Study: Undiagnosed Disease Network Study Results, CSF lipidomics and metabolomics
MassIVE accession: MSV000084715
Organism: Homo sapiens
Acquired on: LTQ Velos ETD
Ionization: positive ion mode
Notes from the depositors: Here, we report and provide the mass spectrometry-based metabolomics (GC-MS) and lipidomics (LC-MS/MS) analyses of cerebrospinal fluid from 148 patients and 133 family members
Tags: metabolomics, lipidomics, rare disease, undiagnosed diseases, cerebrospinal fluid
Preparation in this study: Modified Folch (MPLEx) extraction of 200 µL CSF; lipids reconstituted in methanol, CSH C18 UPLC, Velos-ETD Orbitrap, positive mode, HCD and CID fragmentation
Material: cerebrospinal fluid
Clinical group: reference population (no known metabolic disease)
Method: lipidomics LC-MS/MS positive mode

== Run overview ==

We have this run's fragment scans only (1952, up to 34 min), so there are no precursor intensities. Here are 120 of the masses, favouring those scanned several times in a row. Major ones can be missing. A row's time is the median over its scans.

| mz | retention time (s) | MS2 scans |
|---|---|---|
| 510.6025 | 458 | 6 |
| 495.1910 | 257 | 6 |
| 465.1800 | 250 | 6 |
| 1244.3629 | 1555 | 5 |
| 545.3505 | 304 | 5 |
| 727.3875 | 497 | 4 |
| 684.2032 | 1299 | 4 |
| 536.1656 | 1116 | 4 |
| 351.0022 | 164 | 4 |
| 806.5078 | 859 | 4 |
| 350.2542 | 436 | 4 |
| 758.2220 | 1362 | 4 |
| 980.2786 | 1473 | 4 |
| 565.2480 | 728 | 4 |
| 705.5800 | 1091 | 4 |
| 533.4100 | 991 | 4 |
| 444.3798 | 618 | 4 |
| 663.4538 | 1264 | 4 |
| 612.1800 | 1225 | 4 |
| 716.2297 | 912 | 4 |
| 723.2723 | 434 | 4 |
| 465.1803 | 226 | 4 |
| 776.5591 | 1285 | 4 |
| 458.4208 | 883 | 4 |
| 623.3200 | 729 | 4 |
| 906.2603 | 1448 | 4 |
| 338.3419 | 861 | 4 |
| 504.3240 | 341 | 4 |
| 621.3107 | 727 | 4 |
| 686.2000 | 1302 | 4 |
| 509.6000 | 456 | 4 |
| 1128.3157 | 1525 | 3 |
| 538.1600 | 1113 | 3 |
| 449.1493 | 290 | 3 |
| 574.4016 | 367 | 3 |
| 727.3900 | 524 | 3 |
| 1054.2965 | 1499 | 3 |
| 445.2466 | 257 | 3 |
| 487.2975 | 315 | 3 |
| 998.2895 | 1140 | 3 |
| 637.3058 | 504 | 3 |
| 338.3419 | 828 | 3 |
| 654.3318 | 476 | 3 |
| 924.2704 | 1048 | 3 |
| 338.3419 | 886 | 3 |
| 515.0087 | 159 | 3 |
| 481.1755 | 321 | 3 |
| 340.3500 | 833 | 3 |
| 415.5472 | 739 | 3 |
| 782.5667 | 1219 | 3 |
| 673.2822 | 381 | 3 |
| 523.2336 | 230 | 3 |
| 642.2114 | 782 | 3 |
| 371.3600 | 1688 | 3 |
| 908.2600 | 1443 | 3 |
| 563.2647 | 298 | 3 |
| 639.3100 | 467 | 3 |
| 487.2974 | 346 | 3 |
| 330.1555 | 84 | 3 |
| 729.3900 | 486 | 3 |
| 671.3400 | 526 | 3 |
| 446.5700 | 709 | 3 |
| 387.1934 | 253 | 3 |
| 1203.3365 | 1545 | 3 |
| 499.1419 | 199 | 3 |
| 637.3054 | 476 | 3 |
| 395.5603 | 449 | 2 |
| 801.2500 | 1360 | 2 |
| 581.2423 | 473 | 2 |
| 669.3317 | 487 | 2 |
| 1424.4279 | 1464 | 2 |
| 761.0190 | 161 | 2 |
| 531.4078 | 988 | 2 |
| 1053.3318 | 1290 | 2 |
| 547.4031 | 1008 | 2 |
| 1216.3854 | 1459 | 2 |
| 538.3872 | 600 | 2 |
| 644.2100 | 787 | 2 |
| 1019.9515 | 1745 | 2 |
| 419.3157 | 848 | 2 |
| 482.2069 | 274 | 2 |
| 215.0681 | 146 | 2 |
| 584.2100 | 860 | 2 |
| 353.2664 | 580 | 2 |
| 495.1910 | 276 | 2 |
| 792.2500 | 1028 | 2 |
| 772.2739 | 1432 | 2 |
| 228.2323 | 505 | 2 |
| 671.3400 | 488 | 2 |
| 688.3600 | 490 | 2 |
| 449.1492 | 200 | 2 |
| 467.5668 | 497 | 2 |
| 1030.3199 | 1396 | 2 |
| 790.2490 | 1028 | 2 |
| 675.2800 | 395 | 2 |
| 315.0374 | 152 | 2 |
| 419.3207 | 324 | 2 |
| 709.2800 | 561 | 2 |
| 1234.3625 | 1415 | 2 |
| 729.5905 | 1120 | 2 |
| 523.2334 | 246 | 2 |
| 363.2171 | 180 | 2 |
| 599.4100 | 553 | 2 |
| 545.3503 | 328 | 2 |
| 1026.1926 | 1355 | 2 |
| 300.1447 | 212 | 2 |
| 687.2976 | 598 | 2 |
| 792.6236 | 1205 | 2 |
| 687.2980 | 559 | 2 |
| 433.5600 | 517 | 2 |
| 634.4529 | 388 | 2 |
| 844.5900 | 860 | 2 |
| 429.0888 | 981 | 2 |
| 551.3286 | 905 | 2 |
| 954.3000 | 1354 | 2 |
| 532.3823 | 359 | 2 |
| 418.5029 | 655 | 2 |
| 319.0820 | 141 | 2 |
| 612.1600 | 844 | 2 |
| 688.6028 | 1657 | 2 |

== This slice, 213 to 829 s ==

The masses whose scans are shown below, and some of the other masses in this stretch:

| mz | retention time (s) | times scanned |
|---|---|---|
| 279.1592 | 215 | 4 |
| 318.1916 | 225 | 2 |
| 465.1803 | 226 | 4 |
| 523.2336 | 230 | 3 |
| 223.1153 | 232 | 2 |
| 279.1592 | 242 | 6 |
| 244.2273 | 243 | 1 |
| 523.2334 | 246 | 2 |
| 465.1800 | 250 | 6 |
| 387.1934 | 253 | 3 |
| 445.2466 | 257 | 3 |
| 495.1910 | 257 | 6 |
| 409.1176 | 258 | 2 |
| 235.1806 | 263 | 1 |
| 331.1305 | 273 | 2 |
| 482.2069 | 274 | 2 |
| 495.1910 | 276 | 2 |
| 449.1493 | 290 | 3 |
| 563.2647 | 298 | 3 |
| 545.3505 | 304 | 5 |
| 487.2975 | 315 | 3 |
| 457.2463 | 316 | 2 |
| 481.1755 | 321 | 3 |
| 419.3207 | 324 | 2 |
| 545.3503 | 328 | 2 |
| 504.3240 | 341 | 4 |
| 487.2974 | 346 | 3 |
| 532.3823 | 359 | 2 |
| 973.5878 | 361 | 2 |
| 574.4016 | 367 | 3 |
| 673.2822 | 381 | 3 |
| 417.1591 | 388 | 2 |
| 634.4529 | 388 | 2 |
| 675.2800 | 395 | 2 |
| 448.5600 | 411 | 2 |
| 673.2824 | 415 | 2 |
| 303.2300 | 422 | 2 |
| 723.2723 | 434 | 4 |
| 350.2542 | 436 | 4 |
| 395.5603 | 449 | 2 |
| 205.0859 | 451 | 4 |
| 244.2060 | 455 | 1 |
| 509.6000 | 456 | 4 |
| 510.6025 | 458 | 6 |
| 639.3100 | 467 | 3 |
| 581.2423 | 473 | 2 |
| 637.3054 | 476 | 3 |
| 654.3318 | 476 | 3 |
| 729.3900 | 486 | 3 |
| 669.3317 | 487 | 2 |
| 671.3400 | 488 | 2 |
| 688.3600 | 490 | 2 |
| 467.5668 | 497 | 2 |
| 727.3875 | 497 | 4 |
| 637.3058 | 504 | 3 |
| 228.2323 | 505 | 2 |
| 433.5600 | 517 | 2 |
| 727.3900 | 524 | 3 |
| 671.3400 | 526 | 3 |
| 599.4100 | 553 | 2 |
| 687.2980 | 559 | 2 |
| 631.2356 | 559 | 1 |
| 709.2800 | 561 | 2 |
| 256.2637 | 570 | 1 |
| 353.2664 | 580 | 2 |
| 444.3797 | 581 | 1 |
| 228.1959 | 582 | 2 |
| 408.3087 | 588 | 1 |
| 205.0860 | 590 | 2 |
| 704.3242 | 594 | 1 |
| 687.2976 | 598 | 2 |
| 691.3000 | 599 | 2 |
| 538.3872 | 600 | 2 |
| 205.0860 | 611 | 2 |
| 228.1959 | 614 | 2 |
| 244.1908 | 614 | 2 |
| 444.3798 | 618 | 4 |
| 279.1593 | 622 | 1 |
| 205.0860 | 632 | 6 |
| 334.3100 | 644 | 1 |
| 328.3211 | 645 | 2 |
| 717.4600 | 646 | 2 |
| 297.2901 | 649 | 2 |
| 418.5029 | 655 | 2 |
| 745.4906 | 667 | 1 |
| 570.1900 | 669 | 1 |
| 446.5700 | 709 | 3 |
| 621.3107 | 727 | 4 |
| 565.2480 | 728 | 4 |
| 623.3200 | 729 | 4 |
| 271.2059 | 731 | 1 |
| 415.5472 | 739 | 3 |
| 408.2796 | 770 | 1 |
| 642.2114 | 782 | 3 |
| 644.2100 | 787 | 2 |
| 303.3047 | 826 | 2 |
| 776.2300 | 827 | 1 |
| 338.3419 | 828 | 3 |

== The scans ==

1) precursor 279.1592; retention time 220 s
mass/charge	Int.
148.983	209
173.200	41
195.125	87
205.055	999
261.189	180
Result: Composition C16H23O4+; not identified further. A better scan would help confirm this. Much of the strong signal is not assigned to this ion.

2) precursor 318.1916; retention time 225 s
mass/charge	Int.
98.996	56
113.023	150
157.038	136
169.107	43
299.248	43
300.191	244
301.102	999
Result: Composition C15H28NO6+; not identified further. A better scan would help confirm this. Much of the strong signal is not assigned to this ion.

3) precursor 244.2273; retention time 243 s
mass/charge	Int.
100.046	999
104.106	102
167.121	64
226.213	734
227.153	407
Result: Composition C14H30NO2+; not identified further. A better scan would help confirm this.

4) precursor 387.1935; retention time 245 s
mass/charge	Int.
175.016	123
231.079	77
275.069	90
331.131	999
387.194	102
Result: Neutral losses: C4H8 to 331.131. Ranked ion formulas (unconfirmed): C19H32O6P+ 0.20. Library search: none.

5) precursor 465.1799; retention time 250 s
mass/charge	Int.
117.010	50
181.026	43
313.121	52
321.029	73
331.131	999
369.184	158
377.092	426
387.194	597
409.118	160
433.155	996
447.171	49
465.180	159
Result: Neutral losses: CH4O to 433.155, C4H8 to 409.118. Ranked ion formulas (unconfirmed): C20H35O8P2+ 0.74. Top candidate: [M+H]+ of C20H34O8P2. If C20H35O8P2+: peaks explained: 447.171 C20H33O7P2+, 433.155 C19H31O7P2+, 409.118 C16H27O8P2+, 377.092 C15H23O7P2+, 369.184 C19H30O5P+, 321.029 C11H15O7P2+, 313.121 C15H22O5P+, 181.026 C5H10O5P+. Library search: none.

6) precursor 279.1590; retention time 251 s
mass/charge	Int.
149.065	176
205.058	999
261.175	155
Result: Composition C16H23O4+; not identified further. A better scan would help confirm this. Much of the strong signal is not assigned to this ion.

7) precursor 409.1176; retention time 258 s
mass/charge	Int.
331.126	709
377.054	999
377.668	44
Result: Likely metal adduct ion. A better scan would help confirm this. (p = 0.79)

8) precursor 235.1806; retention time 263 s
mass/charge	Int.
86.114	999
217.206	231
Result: Best ion formula, uncertain: C14H23N2O+. A better scan would help confirm this. Much of the strong signal is not assigned to this ion.

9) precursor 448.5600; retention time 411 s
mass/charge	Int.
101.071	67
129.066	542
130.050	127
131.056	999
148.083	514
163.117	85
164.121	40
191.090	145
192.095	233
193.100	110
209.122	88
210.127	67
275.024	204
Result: Fragments with one fitting formula: 130.050 C5H8NO3+, 129.066 C5H9N2O2+, 101.071 C4H9N2O+. No formula scored well. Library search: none.

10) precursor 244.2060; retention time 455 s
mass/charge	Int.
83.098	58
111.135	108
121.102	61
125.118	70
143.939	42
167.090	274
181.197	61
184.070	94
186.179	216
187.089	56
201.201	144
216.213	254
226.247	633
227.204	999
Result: Neutral losses: HNCO to 201.201. Fragments with one fitting formula: 121.102 C9H13+. No formula scored well. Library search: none.

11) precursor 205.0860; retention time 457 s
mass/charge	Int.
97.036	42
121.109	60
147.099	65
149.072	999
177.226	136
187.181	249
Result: Best ion formula, uncertain: C12H13O3+. A better scan would help confirm this. Much of the strong signal is not assigned to this ion.

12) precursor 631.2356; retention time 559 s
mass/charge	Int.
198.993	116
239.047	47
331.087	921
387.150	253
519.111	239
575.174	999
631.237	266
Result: Neutral losses: C4H8 to 575.174. Ranked ion formulas (unconfirmed): C36H41O6P2+ 0.10. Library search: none.

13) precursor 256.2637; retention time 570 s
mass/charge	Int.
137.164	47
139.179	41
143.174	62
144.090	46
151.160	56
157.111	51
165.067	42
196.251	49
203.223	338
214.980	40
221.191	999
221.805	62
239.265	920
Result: Best ion formula, uncertain: C16H34NO+. A better scan would help confirm this.

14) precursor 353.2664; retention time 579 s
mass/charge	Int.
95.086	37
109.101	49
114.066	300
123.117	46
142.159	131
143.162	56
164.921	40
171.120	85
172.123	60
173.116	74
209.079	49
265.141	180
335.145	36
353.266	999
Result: Best ion formula, uncertain: C19H38NaO4+. Another ion of the same compound would help confirm this.

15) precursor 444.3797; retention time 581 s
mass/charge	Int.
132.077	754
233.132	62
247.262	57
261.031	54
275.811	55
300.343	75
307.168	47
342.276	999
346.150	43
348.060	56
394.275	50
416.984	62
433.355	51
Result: Best ion formula, uncertain: C24H50N3O4+. A better scan would help confirm this. (p = 0.78).
Peak assignments: 342.276 = C18H36N3O3+ (C6H14O lost); 132.077 = C4H10N3O2+

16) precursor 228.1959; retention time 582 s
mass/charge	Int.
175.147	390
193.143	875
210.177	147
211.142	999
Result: Best ion formula, uncertain: C13H26NO2+. A better scan would help confirm this. Much of the strong signal is not assigned to this ion.

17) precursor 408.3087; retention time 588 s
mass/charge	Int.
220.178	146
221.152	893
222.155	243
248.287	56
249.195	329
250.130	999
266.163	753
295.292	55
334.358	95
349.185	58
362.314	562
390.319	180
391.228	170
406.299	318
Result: Best ion formula, uncertain: C22H43NNaO4+. Another ion of the same compound would help confirm this. Much of the strong signal is not assigned to this ion.

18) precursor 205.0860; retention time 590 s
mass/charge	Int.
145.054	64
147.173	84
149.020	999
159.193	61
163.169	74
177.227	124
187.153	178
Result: Best ion formula, uncertain: C12H13O3+. A better scan would help confirm this. Much of the strong signal is not assigned to this ion.

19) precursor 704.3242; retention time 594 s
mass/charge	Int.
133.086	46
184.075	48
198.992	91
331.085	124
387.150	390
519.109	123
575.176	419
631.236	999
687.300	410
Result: No formula scored well. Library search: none.

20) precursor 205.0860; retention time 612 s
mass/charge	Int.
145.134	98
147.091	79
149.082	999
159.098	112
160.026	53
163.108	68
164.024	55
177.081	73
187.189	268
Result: Best ion formula, uncertain: C12H13O3+. A better scan would help confirm this. Much of the strong signal is not assigned to this ion.

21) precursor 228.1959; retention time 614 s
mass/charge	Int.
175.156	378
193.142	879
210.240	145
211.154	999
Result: Best ion formula, uncertain: C13H26NO2+. A better scan would help confirm this. Much of the strong signal is not assigned to this ion.

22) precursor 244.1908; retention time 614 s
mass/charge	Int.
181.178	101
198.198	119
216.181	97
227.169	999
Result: Best ion formula, uncertain: C13H26NO3+. Much of the strong signal is not assigned to this ion.

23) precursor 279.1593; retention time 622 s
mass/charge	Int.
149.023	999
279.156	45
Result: [M+H]+ of C16H22O4; a weak lead is Dibutyl phthalate, CCCCOC(=O)c1ccccc1C(=O)OCCCC or something close to it. (p = 0.52).
Peak assignments: 149.023 = C8H5O3+ (C8H18O lost)
Candidates for C16H22O4 [M+H]+, with the chance of each: Dibutyl phthalate, CCCCOC(=O)c1ccccc1C(=O)OCCCC, p=0.36; Octyl hydrogen phthalate, CCCCCCCCOC(=O)c1ccccc1C(=O)O, p=0.05; Diisobutyl phthalate, CC(C)COC(=O)c1ccccc1C(=O)OCC(C)C, p=0.05; none of these, p=0.54

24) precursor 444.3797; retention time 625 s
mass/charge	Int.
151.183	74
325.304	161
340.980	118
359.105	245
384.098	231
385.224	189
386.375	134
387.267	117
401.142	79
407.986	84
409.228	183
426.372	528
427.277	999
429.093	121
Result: Likely siloxane background ion. A better scan would help confirm this. (p = 0.93)

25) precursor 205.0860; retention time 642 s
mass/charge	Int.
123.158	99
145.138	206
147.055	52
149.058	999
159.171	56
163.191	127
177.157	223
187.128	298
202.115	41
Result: Best ion formula, uncertain: C12H13O3+. A better scan would help confirm this.

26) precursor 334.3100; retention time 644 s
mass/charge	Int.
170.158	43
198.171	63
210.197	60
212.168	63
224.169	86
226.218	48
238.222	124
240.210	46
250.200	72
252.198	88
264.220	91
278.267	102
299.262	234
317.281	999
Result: Best ion formula, uncertain: C22H40NO+. A better scan would help confirm this.

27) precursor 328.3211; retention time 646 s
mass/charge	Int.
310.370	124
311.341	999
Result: Composition C20H42NO2+; not identified further. Much of the strong signal is not assigned to this ion.

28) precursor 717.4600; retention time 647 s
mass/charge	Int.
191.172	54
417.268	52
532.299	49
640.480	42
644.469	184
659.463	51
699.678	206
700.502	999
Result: Best ion formula, uncertain: C42H61N4O6+. A better scan would help confirm this. Much of the strong signal is not assigned to this ion.

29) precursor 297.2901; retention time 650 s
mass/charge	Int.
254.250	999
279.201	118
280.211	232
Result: Composition C18H37N2O+; not identified further. A better scan would help confirm this.

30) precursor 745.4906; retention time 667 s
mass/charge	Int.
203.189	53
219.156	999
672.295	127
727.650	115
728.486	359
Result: Best ion formula, uncertain: C44H65N4O6+. Another ion of the same compound would help confirm this.

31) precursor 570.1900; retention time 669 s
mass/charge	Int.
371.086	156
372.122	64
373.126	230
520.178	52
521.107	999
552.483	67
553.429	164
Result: Best ion formula, uncertain: C28H32N3O8S+. A better scan would help confirm this. Much of the strong signal is not assigned to this ion.

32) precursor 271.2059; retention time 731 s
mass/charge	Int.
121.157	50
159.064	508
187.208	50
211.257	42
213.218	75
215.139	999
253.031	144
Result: Composition C19H27O+; not identified further. A better scan would help confirm this. Much of the strong signal is not assigned to this ion.

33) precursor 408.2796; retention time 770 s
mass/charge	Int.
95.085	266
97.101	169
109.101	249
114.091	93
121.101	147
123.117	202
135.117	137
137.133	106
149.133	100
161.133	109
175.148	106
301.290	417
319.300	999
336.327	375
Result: Fragments with one fitting formula: 161.133 C12H17+, 149.133 C11H17+, 137.133 C10H17+, 135.117 C10H15+, 123.117 C9H15+, 121.101 C9H13+, 114.091 C6H12NO+, 109.101 C8H13+, 97.101 C7H13+, 95.085 C7H11+. No formula scored well. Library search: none.

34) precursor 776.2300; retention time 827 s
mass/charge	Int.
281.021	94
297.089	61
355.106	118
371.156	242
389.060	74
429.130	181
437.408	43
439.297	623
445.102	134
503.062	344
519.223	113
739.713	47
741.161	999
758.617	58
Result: Likely siloxane background ion. A better scan would help confirm this. (p = 0.93)

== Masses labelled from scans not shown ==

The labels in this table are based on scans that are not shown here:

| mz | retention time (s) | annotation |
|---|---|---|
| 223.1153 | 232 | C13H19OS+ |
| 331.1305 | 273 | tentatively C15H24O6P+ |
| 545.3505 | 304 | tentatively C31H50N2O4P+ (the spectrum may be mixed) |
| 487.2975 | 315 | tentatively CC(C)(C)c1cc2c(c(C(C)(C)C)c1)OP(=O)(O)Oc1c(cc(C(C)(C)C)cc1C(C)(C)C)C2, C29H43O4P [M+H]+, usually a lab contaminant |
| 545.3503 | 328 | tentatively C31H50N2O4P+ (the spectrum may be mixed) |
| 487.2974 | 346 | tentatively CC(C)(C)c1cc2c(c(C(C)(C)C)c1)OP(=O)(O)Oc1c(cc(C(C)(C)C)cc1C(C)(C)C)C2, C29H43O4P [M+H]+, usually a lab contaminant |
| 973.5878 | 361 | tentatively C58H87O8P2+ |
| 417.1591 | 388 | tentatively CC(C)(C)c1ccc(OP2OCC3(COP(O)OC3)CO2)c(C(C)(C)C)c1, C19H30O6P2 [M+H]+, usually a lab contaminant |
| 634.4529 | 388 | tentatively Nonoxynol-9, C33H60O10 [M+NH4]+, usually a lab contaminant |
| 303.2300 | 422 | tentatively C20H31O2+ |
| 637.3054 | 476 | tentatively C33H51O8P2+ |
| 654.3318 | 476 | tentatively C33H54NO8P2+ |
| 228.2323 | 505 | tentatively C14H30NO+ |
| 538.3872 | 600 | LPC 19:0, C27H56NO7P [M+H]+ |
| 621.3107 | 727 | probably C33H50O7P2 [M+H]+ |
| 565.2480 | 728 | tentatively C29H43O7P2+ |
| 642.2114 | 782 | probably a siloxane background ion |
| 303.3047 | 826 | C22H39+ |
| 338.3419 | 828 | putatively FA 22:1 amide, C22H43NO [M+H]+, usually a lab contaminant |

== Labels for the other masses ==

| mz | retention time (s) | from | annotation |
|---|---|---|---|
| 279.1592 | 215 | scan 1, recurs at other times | probably C16H23O4+ (the spectrum may be mixed) (perhaps background, or a peak's tail) |
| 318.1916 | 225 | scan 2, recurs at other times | probably C15H28NO6+ (the spectrum may be mixed) (perhaps background, or a peak's tail) |
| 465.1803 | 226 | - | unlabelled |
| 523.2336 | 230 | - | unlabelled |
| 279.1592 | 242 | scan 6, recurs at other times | probably C16H23O4+ (the spectrum may be mixed) (perhaps background, or a peak's tail) |
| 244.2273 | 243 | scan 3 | probably C14H30NO2+ |
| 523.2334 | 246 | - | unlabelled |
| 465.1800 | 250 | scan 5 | unlabelled |
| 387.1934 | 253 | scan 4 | unlabelled |
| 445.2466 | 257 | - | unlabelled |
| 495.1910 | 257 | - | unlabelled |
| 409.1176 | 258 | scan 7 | probably a metal adduct ion |
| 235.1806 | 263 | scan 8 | tentatively C14H23N2O+ (the spectrum may be mixed) |
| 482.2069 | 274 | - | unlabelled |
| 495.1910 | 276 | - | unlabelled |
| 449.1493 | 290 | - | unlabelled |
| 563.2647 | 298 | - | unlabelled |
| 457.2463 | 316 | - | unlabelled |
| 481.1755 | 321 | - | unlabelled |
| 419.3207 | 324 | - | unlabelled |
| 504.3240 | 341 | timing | probably [M+NH4]+ of the molecule that gives 487.2974 (C29H43O4P), usually a lab contaminant |
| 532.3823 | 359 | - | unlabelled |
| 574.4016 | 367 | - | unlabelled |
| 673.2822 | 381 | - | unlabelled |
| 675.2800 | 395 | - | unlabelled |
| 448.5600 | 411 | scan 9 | unlabelled |
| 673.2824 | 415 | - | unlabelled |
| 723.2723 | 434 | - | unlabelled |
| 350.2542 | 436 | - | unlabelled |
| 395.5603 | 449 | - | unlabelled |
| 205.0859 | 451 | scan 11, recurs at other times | tentatively C12H13O3+ (the spectrum may be mixed) (perhaps background, or a peak's tail) |
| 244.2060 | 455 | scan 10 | unlabelled |
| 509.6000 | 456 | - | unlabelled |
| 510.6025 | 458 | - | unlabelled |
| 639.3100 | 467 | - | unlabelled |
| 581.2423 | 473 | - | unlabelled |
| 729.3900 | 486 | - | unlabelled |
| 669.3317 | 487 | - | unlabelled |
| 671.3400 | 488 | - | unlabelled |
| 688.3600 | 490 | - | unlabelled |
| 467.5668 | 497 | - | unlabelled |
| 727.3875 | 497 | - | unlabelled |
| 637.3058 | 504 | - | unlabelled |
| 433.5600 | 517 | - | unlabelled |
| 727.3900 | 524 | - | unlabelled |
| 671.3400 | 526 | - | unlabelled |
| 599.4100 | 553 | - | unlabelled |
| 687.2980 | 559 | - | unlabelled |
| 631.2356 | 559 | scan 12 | unlabelled |
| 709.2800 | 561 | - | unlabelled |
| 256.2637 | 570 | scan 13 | tentatively C16H34NO+ |
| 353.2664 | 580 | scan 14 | tentatively C19H38NaO4+ |
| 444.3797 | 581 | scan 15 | tentatively C24H50N3O4+ |
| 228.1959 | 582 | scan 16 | tentatively C13H26NO2+ (the spectrum may be mixed) |
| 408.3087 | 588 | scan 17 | tentatively C22H43NNaO4+ (the spectrum may be mixed) |
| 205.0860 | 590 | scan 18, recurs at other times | tentatively C12H13O3+ (the spectrum may be mixed) (perhaps background, or a peak's tail) |
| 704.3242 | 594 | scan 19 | unlabelled |
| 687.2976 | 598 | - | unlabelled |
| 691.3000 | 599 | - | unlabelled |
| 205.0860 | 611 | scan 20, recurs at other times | tentatively C12H13O3+ (the spectrum may be mixed) (perhaps background, or a peak's tail) |
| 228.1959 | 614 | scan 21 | tentatively C13H26NO2+ (the spectrum may be mixed) |
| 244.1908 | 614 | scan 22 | tentatively C13H26NO3+ (the spectrum may be mixed) |
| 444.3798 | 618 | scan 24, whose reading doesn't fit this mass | unlabelled |
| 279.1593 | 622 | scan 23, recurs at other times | tentatively Dibutyl phthalate or an isomer, C16H22O4 [M+H]+, usually a lab contaminant (perhaps background, or a peak's tail) |
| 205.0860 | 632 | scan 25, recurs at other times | tentatively C12H13O3+ (perhaps background, or a peak's tail) |
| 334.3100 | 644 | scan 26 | tentatively C22H40NO+ |
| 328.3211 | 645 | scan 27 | probably C20H42NO2+ (the spectrum may be mixed) |
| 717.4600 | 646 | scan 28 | tentatively C42H61N4O6+ (the spectrum may be mixed) |
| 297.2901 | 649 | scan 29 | probably C18H37N2O+ |
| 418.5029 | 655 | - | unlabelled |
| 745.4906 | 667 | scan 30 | tentatively C44H65N4O6+ |
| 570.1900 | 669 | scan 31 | tentatively C28H32N3O8S+ (the spectrum may be mixed) |
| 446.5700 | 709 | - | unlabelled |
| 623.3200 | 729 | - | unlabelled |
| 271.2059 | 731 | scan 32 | probably C19H27O+ (the spectrum may be mixed) |
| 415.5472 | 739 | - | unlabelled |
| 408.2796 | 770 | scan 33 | unlabelled |
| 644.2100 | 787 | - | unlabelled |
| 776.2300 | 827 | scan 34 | probably a siloxane background ion |

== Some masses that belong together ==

- At 346 s, 2 masses probably come from one molecule, tentatively CC(C)(C)c1cc2c(c(C(C)(C)C)c1)OP(=O)(O)Oc1c(cc(C(C)(C)C)cc1C(C)(C)C)C2 (C29H43O4P), usually a lab contaminant: 487.2974 [M+H]+ and 504.3240 [M+NH4]+.